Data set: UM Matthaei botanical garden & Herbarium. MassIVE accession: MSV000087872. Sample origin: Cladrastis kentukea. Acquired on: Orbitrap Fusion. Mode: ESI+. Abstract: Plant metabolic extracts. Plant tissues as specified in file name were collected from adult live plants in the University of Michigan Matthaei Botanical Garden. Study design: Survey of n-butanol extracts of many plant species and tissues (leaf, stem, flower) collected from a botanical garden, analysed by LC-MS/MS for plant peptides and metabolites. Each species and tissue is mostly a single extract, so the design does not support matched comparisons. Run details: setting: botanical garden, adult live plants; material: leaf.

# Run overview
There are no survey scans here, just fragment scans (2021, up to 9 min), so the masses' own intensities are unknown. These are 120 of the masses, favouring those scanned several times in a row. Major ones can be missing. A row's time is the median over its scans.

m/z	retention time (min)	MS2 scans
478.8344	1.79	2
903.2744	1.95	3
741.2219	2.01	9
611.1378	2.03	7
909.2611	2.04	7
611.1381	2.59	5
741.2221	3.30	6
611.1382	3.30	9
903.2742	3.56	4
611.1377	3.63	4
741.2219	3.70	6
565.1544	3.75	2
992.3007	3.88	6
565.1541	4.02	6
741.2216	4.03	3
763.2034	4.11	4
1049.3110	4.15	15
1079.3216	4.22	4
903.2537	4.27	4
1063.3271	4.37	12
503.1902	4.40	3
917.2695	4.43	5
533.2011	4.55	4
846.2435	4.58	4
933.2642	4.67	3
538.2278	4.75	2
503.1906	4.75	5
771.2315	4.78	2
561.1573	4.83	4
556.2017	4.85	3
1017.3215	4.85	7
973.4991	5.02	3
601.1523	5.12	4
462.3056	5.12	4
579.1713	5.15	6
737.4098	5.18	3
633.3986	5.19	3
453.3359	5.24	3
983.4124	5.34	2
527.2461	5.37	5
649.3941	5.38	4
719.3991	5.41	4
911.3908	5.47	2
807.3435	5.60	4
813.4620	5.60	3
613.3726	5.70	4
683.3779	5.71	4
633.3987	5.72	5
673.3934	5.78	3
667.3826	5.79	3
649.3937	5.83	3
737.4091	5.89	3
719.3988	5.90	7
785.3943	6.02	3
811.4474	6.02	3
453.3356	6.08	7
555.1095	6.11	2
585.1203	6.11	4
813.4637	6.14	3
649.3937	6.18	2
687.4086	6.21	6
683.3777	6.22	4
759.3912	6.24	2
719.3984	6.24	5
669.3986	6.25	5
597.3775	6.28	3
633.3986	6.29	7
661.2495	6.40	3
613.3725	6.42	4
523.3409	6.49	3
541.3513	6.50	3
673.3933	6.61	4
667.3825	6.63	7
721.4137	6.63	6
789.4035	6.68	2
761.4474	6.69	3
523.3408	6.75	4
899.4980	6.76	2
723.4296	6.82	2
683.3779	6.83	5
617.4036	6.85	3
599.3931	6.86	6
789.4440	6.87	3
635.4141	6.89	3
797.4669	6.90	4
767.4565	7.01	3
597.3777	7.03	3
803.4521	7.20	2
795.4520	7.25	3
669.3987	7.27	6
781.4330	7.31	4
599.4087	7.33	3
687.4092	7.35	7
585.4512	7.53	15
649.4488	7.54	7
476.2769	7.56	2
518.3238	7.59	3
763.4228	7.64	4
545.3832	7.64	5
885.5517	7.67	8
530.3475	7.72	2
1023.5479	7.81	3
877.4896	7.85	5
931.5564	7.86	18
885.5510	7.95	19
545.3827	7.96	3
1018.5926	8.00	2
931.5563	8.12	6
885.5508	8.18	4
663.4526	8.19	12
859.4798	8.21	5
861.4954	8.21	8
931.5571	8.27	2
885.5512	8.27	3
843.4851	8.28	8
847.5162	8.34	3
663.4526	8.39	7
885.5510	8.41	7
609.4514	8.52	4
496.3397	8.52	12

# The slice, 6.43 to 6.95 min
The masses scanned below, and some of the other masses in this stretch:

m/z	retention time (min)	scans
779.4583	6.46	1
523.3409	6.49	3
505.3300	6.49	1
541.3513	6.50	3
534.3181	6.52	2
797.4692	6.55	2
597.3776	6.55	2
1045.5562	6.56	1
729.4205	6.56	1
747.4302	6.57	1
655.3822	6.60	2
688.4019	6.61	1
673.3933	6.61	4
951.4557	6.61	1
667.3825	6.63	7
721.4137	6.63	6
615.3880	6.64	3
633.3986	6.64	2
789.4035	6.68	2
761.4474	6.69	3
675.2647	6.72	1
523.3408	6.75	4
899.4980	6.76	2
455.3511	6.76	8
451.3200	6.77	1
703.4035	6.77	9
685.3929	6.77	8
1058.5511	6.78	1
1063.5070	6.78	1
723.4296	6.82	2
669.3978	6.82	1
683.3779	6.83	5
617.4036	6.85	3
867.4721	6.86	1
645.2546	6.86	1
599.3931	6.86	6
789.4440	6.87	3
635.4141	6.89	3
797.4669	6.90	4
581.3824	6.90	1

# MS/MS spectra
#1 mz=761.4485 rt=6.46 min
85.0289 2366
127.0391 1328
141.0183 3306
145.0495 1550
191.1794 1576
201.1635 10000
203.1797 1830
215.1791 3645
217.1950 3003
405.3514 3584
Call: Ion formula probably C42H65O12+.
Annotated peaks:
- 85.0289 C4H5O2+
- 127.0391 C6H7O3+
- 141.0183 C6H5O4+
- 145.0495 C6H9O4+
- 191.1794 C14H23+
- 201.1635 C15H21+
- 203.1797 C15H23+
- 215.1791 C16H23+
- 217.1950 C16H25+
- 405.3514 C30H45+

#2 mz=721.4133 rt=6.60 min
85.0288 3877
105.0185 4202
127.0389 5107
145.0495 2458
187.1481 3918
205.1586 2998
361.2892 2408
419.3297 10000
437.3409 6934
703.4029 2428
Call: C39H61O12+; most likely C39H60O12 as [M+H]+. No structure assigned.
Annotated peaks:
- 85.0288 C4H5O2+
- 105.0185 C3H5O4+
- 127.0389 C6H7O3+
- 145.0495 C6H9O4+
- 187.1481 C14H19+
- 205.1586 C14H21O+
- 361.2892 C27H37+
- 419.3297 C30H43O+
- 437.3409 C30H45O2+
- 703.4029 C39H59O11+ (loss of H2O)

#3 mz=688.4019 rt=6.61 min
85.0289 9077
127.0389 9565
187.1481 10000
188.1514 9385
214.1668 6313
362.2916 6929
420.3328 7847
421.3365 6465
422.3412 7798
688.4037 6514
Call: Fragments with one fitting formula: 127.0389 C6H7O3+, 85.0289 C4H5O2+. No formula scored well. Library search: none.

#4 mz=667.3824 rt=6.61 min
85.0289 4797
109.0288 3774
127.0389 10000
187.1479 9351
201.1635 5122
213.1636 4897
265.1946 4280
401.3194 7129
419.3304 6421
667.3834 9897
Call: Ranked ion formulas (unconfirmed): C39H55O9+ 0.77. The first would be C39H54O9 as [M+H]+. Under C39H55O9+: fragment formulas: 419.3304 C30H43O+, 401.3194 C30H41+, 265.1946 C20H25+, 213.1636 C16H21+, 201.1635 C15H21+, 187.1479 C14H19+, 127.0389 C6H7O3+, 109.0288 C6H5O2+, 85.0289 C4H5O2+. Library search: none.

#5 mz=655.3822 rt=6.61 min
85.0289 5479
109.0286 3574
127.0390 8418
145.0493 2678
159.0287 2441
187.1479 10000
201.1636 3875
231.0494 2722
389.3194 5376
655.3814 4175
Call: Composition C38H55O9+; not identified further. Another ion of the same compound would help confirm this.
Annotated peaks:
- 85.0289 C4H5O2+
- 109.0286 C6H5O2+
- 127.0390 C6H7O3+
- 145.0493 C6H9O4+
- 159.0287 C6H7O5+
- 187.1479 C14H19+
- 201.1636 C15H21+
- 231.0494 C9H11O7+
- 389.3194 C29H41+
- 655.3814 C38H55O9+ (precursor)

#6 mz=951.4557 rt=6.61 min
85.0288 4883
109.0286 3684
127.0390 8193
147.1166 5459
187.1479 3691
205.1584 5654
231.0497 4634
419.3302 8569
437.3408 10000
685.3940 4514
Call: Ion formula probably C46H72NaO19+. Another ion of the same compound would help confirm this.
Annotated peaks:
- 85.0288 C4H5O2+
- 109.0286 C6H5O2+
- 127.0390 C6H7O3+
- 147.1166 C11H15+
- 187.1479 C14H19+
- 205.1584 C14H21O+
- 231.0497 C9H11O7+
- 419.3302 C30H43O+
- 437.3408 C30H45O2+

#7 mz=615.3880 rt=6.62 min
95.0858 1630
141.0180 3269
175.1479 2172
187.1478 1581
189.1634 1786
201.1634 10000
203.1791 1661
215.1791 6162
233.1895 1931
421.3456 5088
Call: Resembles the [M+H]+ spectrum of a known compound (CC(=O)OCC1(C)C(OC(C)=O)CCC2(C)CC3CCC4=C(CC(=O)C5C4(C)CCC(OC(C)=O)C5(C)C)CC3(C)CC21, m/z 599.3942); the precursor differs by +O. Ion C36H55O8+, neutral C36H54O8. The scaffold is a hypothesis.
Annotated peaks:
- 95.0858 C7H11+
- 141.0180 C6H5O4+
- 175.1479 C13H19+
- 187.1478 C14H19+
- 189.1634 C14H21+
- 201.1634 C15H21+
- 203.1791 C15H23+
- 215.1791 C16H23+
- 233.1895 C16H25O+
- 421.3456 C30H45O+ (loss of C6H10O7)

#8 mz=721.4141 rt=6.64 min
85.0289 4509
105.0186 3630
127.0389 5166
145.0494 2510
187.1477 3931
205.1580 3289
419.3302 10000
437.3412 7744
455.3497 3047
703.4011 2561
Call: C39H61O12+; most likely C39H60O12 as [M+H]+. No structure assigned.
Annotated peaks:
- 85.0289 C4H5O2+
- 105.0186 C3H5O4+
- 127.0389 C6H7O3+
- 145.0494 C6H9O4+
- 187.1477 C14H19+
- 205.1580 C14H21O+
- 419.3302 C30H43O+
- 437.3412 C30H45O2+
- 455.3497 C30H47O3+

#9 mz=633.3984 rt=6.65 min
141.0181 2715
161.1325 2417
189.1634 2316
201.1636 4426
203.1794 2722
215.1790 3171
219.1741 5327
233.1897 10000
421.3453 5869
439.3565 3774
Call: Composition C36H57O9+; not identified further.
Annotated peaks:
- 141.0181 C6H5O4+
- 161.1325 C12H17+
- 189.1634 C14H21+
- 201.1636 C15H21+
- 203.1794 C15H23+
- 215.1790 C16H23+
- 219.1741 C15H23O+
- 233.1897 C16H25O+
- 421.3453 C30H45O+
- 439.3565 C30H47O2+ (loss of C6H10O7)

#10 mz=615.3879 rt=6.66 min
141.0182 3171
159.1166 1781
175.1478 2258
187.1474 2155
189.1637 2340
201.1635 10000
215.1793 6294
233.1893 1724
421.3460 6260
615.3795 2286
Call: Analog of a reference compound (CC(=O)OCC1(C)C(OC(C)=O)CCC2(C)CC3CCC4C(=CC(=O)C5C(C)(C)C(OC(C)=O)CCC45C)CC3(C)CC21); mass difference +15.9949, +O. Likely C36H54O8, observed as [M+H]+. Treat the relationship as a lead only.
Annotated peaks:
- 141.0182 C6H5O4+
- 159.1166 C12H15+
- 175.1478 C13H19+
- 187.1474 C14H19+
- 189.1637 C14H21+
- 201.1635 C15H21+
- 215.1793 C16H23+
- 233.1893 C16H25O+
- 421.3460 C30H45O+ (loss of C6H10O7)

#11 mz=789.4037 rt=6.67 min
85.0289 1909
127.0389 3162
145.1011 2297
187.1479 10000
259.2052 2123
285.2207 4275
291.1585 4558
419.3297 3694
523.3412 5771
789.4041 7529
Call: Composition C42H61O14+; not identified further.
Annotated peaks:
- 85.0289 C4H5O2+
- 127.0389 C6H7O3+
- 145.1011 C11H13+
- 187.1479 C14H19+
- 259.2052 C18H27O+
- 285.2207 C20H29O+
- 291.1585 C17H23O4+
- 419.3297 C30H43O+
- 523.3412 C33H47O5+
- 789.4041 C42H61O14+ (precursor)

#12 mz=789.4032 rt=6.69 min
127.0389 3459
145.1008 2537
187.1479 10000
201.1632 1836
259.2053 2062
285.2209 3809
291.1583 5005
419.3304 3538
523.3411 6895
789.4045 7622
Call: Composition C42H61O14+; not identified further.
Annotated peaks:
- 127.0389 C6H7O3+
- 145.1008 C11H13+
- 187.1479 C14H19+
- 201.1632 C15H21+
- 259.2053 C18H27O+
- 285.2209 C20H29O+
- 291.1583 C17H23O4+
- 419.3304 C30H43O+
- 523.3411 C33H47O5+
- 789.4045 C42H61O14+ (precursor)

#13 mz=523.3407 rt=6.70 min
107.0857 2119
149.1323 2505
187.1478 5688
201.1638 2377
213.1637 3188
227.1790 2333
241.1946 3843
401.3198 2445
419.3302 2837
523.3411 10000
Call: Ion formula probably C33H47O5+.
Annotated peaks:
- 107.0857 C8H11+
- 149.1323 C11H17+
- 187.1478 C14H19+
- 201.1638 C15H21+
- 213.1637 C16H21+
- 227.1790 C17H23+
- 241.1946 C18H25+
- 401.3198 C30H41+ (loss of C3H6O5)
- 419.3302 C30H43O+ (loss of C3H4O4)
- 523.3411 C33H47O5+ (precursor)

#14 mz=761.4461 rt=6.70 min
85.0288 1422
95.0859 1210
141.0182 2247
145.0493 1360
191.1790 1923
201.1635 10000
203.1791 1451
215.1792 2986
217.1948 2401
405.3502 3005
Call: Ion formula probably C42H65O12+.
Annotated peaks:
- 85.0288 C4H5O2+
- 95.0859 C7H11+
- 141.0182 C6H5O4+
- 145.0493 C6H9O4+
- 191.1790 C14H23+
- 201.1635 C15H21+
- 203.1791 C15H23+
- 215.1792 C16H23+
- 217.1948 C16H25+
- 405.3502 C30H45+

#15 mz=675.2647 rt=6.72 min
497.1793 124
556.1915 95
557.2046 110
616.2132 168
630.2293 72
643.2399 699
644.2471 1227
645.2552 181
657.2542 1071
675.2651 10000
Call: Losses from the precursor: H2O to 657.2542, CH2O to 645.2552, CH4O to 643.2399. Ranked ion formulas (unconfirmed): C34H43O14+ 0.87. The first would be C34H42O14 as [M+H]+. Under C34H43O14+: assigned ions: 657.2542 C34H41O13+, 645.2552 C33H41O13+, 643.2399 C33H39O13+, 497.1793 C27H29O9+. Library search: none.

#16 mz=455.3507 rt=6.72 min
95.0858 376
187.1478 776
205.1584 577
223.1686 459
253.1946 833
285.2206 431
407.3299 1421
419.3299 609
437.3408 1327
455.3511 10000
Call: Composition C30H47O3+; not identified further.
Annotated peaks:
- 95.0858 C7H11+
- 187.1478 C14H19+
- 205.1584 C14H21O+
- 223.1686 C14H23O2+
- 253.1946 C19H25+
- 285.2206 C20H29O+ (loss of C10H18O2)
- 407.3299 C29H43O+ (loss of CH4O2)
- 419.3299 C30H43O+ (loss of 2 H2O)
- 437.3408 C30H45O2+ (loss of H2O)
- 455.3511 C30H47O3+ (precursor)

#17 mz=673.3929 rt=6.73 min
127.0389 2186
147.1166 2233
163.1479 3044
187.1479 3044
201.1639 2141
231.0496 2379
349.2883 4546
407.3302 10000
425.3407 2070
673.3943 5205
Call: Composition C38H57O10+; not identified further.
Annotated peaks:
- 127.0389 C6H7O3+
- 147.1166 C11H15+
- 163.1479 C12H19+
- 187.1479 C14H19+
- 201.1639 C15H21+
- 231.0496 C9H11O7+
- 349.2883 C26H37+
- 407.3302 C29H43O+
- 425.3407 C29H45O2+
- 673.3943 C38H57O10+ (precursor)

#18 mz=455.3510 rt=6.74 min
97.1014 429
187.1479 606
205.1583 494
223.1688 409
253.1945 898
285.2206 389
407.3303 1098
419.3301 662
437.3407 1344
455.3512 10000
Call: Composition C30H47O3+; not identified further.
Annotated peaks:
- 97.1014 C7H13+
- 187.1479 C14H19+
- 205.1583 C14H21O+
- 223.1688 C14H23O2+
- 253.1945 C19H25+
- 285.2206 C20H29O+ (loss of C10H18O2)
- 407.3303 C29H43O+ (loss of CH4O2)
- 419.3301 C30H43O+ (loss of 2 H2O)
- 437.3407 C30H45O2+ (loss of H2O)
- 455.3512 C30H47O3+ (precursor)

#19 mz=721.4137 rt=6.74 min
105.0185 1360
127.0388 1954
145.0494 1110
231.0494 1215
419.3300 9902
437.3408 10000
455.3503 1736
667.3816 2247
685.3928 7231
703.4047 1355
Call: C39H61O12+; most likely C39H60O12 as [M+H]+. No structure assigned.
Annotated peaks:
- 105.0185 C3H5O4+
- 127.0388 C6H7O3+
- 145.0494 C6H9O4+
- 231.0494 C9H11O7+
- 419.3300 C30H43O+
- 437.3408 C30H45O2+
- 455.3503 C30H47O3+
- 667.3816 C39H55O9+ (loss of 3 H2O)
- 685.3928 C39H57O10+ (loss of 2 H2O)
- 703.4047 C39H59O11+ (loss of H2O)

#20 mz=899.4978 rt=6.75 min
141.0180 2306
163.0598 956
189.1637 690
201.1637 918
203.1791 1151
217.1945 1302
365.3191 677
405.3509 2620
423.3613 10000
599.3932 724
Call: C46H75O17+; most likely C46H74O17 as [M+H]+. No structure assigned.
Annotated peaks:
- 141.0180 C6H5O4+
- 163.0598 C6H11O5+
- 189.1637 C14H21+
- 201.1637 C15H21+
- 203.1791 C15H23+
- 217.1945 C16H25+
- 365.3191 C27H41+
- 405.3509 C30H45+
- 423.3613 C30H47O+
- 599.3932 C36H55O7+

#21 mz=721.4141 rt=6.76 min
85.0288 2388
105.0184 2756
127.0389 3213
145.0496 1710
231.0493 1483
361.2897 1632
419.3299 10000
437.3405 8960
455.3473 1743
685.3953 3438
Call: C39H61O12+; most likely C39H60O12 as [M+H]+. No structure assigned.
Annotated peaks:
- 85.0288 C4H5O2+
- 105.0184 C3H5O4+
- 127.0389 C6H7O3+
- 145.0496 C6H9O4+
- 231.0493 C9H11O7+
- 361.2897 C27H37+
- 419.3299 C30H43O+
- 437.3405 C30H45O2+
- 685.3953 C39H57O10+ (loss of 2 H2O)

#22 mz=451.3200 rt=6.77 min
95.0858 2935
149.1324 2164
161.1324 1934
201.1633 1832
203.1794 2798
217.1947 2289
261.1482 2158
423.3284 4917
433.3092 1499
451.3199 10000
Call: Ion formula probably C30H43O3+. A better scan would help confirm this.
Annotated peaks:
- 95.0858 C7H11+
- 149.1324 C11H17+
- 161.1324 C12H17+
- 201.1633 C15H21+
- 203.1794 C15H23+
- 217.1947 C16H25+
- 261.1482 C16H21O3+ (loss of C14H22)
- 433.3092 C30H41O2+ (loss of H2O)
- 451.3199 C30H43O3+ (precursor)

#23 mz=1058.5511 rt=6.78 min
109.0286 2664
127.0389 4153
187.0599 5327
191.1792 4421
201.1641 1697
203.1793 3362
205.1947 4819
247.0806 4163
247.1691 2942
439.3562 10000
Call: C52H84NO21+; most likely C52H80O21 as [M+NH4]+. No structure assigned.
Annotated peaks:
- 109.0286 C6H5O2+
- 127.0389 C6H7O3+
- 187.0599 C8H11O5+
- 191.1792 C14H23+
- 201.1641 C15H21+
- 203.1793 C15H23+
- 205.1947 C15H25+
- 247.0806 C10H15O7+
- 247.1691 C16H23O2+
- 439.3562 C30H47O2+

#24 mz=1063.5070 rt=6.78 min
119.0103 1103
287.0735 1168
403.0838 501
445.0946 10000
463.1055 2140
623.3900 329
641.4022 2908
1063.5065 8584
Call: Elutes with scan 23, and together they fit one molecule, C52H80O21, as [M+NH4]+ there and [M+Na]+ here. So this ion is probably C52H80NaO21+.
Annotated peaks:
- 119.0103 C5H4NaO2+
- 287.0735 C10H16NaO8+
- 403.0838 C14H20NaO12+
- 445.0946 C16H22NaO13+
- 463.1055 C16H24NaO14+
- 1063.5065 C52H80NaO21+ (precursor)

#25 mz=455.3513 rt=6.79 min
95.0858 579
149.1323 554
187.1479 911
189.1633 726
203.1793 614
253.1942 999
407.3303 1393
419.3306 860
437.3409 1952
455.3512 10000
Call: Composition C30H47O3+; not identified further.
Annotated peaks:
- 95.0858 C7H11+
- 149.1323 C11H17+
- 187.1479 C14H19+
- 189.1633 C14H21+
- 203.1793 C15H23+
- 253.1942 C19H25+
- 407.3303 C29H43O+ (loss of CH4O2)
- 419.3306 C30H43O+ (loss of 2 H2O)
- 437.3409 C30H45O2+ (loss of H2O)
- 455.3512 C30H47O3+ (precursor)

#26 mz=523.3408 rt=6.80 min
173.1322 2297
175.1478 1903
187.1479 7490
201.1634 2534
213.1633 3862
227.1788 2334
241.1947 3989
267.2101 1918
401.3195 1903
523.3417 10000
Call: Ion formula probably C33H47O5+.
Annotated peaks:
- 173.1322 C13H17+
- 175.1478 C13H19+
- 187.1479 C14H19+
- 201.1634 C15H21+
- 213.1633 C16H21+
- 227.1788 C17H23+
- 241.1947 C18H25+
- 267.2101 C20H27+
- 401.3195 C30H41+ (loss of C3H6O5)
- 523.3417 C33H47O5+ (precursor)

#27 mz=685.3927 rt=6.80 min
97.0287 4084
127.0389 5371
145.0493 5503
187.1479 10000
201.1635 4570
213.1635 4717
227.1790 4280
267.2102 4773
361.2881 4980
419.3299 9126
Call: Losses from the precursor: C12H20O10 to 361.2881. Ranked ion formulas (unconfirmed): C39H57O10+ 0.68; C32H62O13P+ 0.10. The first would be C39H56O10 as [M+H]+. Under C39H57O10+: assigned product ions: 419.3299 C30H43O+, 361.2881 C27H37+, 267.2102 C20H27+, 227.1790 C17H23+, 213.1635 C16H21+, 201.1635 C15H21+, 187.1479 C14H19+, 145.0493 C6H9O4+, 127.0389 C6H7O3+, 97.0287 C5H5O2+. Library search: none.

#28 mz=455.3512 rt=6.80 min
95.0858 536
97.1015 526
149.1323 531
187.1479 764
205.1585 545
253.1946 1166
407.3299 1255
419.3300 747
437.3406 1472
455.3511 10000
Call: Composition C30H47O3+; not identified further.
Annotated peaks:
- 95.0858 C7H11+
- 97.1015 C7H13+
- 149.1323 C11H17+
- 187.1479 C14H19+
- 205.1585 C14H21O+
- 253.1946 C19H25+
- 407.3299 C29H43O+ (loss of CH4O2)
- 419.3300 C30H43O+ (loss of 2 H2O)
- 437.3406 C30H45O2+ (loss of H2O)
- 455.3511 C30H47O3+ (precursor)

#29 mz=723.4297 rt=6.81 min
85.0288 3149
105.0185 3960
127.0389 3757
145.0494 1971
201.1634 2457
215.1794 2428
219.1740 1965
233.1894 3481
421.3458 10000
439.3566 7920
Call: C39H63O12+; most likely C39H62O12 as [M+H]+. No structure assigned. Likely class: Prenol lipids.
Annotated peaks:
- 85.0288 C4H5O2+
- 105.0185 C3H5O4+
- 127.0389 C6H7O3+
- 145.0494 C6H9O4+
- 201.1634 C15H21+
- 215.1794 C16H23+
- 219.1740 C15H23O+
- 233.1894 C16H25O+
- 421.3458 C30H45O+
- 439.3566 C30H47O2+

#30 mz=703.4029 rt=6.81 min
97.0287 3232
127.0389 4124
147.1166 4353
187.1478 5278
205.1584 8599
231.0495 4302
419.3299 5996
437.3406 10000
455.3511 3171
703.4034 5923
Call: Ion formula probably C39H59O11+.
Annotated peaks:
- 97.0287 C5H5O2+
- 127.0389 C6H7O3+
- 147.1166 C11H15+
- 187.1478 C14H19+
- 205.1584 C14H21O+
- 231.0495 C9H11O7+
- 419.3299 C30H43O+
- 437.3406 C30H45O2+
- 455.3511 C30H47O3+
- 703.4034 C39H59O11+ (precursor)

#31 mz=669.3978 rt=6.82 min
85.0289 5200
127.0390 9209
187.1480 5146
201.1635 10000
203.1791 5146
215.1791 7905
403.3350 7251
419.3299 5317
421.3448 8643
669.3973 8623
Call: Ion formula probably C39H57O9+.
Annotated peaks:
- 85.0289 C4H5O2+
- 127.0390 C6H7O3+
- 187.1480 C14H19+
- 201.1635 C15H21+
- 203.1791 C15H23+
- 215.1791 C16H23+
- 403.3350 C30H43+
- 419.3299 C30H43O+
- 421.3448 C30H45O+
- 669.3973 C39H57O9+ (precursor)

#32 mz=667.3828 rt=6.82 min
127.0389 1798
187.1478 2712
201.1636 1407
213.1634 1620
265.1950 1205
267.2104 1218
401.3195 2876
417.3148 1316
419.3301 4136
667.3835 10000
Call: Ion C39H55O9+; neutral C39H54O9, RDBE 13; structure open.
Annotated peaks:
- 127.0389 C6H7O3+
- 187.1478 C14H19+
- 201.1636 C15H21+
- 213.1634 C16H21+
- 265.1950 C20H25+
- 267.2104 C20H27+
- 401.3195 C30H41+
- 417.3148 C30H41O+
- 419.3301 C30H43O+
- 667.3835 C39H55O9+ (precursor)

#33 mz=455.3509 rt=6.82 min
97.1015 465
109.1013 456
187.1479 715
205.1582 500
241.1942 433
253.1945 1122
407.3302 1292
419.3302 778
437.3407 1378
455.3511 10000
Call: Composition C30H47O3+; not identified further.
Annotated peaks:
- 97.1015 C7H13+
- 109.1013 C8H13+
- 187.1479 C14H19+
- 205.1582 C14H21O+
- 241.1942 C18H25+
- 253.1945 C19H25+
- 407.3302 C29H43O+ (loss of CH4O2)
- 419.3302 C30H43O+ (loss of 2 H2O)
- 437.3407 C30H45O2+ (loss of H2O)
- 455.3511 C30H47O3+ (precursor)

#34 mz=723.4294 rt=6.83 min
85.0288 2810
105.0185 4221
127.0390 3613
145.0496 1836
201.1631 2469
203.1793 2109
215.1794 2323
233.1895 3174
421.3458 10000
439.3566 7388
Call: C39H63O12+; most likely C39H62O12 as [M+H]+. No structure assigned. Likely class: Prenol lipids.
Annotated peaks:
- 85.0288 C4H5O2+
- 105.0185 C3H5O4+
- 127.0390 C6H7O3+
- 145.0496 C6H9O4+
- 201.1631 C15H21+
- 203.1793 C15H23+
- 215.1794 C16H23+
- 233.1895 C16H25O+
- 421.3458 C30H45O+
- 439.3566 C30H47O2+

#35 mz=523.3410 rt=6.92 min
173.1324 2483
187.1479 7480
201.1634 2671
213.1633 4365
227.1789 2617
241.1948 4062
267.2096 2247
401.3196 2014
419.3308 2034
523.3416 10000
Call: Ion formula probably C33H47O5+.
Annotated peaks:
- 173.1324 C13H17+
- 187.1479 C14H19+
- 201.1634 C15H21+
- 213.1633 C16H21+
- 227.1789 C17H23+
- 241.1948 C18H25+
- 267.2096 C20H27+
- 401.3196 C30H41+ (loss of C3H6O5)
- 419.3308 C30H43O+ (loss of C3H4O4)
- 523.3416 C33H47O5+ (precursor)

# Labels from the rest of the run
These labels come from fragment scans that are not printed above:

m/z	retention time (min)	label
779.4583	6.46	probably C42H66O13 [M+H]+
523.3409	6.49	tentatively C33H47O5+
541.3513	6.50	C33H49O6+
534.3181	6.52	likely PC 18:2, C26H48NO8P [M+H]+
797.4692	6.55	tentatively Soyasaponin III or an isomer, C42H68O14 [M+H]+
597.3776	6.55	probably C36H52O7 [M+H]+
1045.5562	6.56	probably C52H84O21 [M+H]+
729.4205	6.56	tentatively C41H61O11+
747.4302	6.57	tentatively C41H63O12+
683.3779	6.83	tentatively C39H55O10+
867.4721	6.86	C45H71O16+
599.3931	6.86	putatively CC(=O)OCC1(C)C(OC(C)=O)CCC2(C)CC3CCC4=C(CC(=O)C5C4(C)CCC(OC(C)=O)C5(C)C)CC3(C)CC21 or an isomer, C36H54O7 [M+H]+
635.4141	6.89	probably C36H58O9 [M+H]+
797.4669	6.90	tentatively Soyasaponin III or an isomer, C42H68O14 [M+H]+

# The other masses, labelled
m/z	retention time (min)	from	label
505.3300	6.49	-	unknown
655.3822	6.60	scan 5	probably C38H55O9+
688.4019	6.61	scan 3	unknown
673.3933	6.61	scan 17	C38H57O10+
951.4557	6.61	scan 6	tentatively C46H72NaO19+
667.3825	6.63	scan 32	C39H55O9+
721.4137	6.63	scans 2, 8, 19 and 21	probably C39H60O12 [M+H]+
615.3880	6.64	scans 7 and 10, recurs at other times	probably C36H54O8 [M+H]+ (perhaps background, or a peak's tail)
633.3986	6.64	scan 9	C36H57O9+
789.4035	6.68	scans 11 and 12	C42H61O14+
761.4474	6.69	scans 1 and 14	tentatively C42H65O12+
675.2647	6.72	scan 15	unknown
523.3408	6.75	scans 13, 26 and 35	tentatively C33H47O5+
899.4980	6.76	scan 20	probably C46H74O17 [M+H]+
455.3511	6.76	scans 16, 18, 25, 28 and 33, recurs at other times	C30H47O3+ (perhaps background, or a peak's tail)
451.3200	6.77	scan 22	tentatively C30H43O3+
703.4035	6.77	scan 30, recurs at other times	tentatively C39H59O11+ (perhaps background, or a peak's tail)
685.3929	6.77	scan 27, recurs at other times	unknown (perhaps background, or a peak's tail)
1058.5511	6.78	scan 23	probably C52H80O21 [M+NH4]+
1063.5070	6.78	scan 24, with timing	probably [M+Na]+ of the molecule that gives 1058.5511 (C52H80O21)
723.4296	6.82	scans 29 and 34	probably C39H62O12 [M+H]+
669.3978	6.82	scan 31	tentatively C39H57O9+
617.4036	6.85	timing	probably [M+H-H2O]+ of the molecule that gives 635.4141 (C36H58O9)
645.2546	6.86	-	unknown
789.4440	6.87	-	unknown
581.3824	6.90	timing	probably [M+H-H2O]+ of the molecule that gives 599.3931 (C36H54O7)

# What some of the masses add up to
- At 6.78 min, 2 masses probably come from one molecule, C52H80O21: 1058.5511 [M+NH4]+ and 1063.5070 [M+Na]+.
- At 6.86 min, 2 masses probably come from one molecule, putatively CC(=O)OCC1(C)C(OC(C)=O)CCC2(C)CC3CCC4=C(CC(=O)C5C4(C)CCC(OC(C)=O)C5(C)C)CC3(C)CC21 or an isomer (C36H54O7): 599.3931 [M+H]+ and 581.3824 [M+H-H2O]+.
- At 6.89 min, 2 masses probably come from one molecule, C36H58O9: 635.4141 [M+H]+ and 617.4036 [M+H-H2O]+.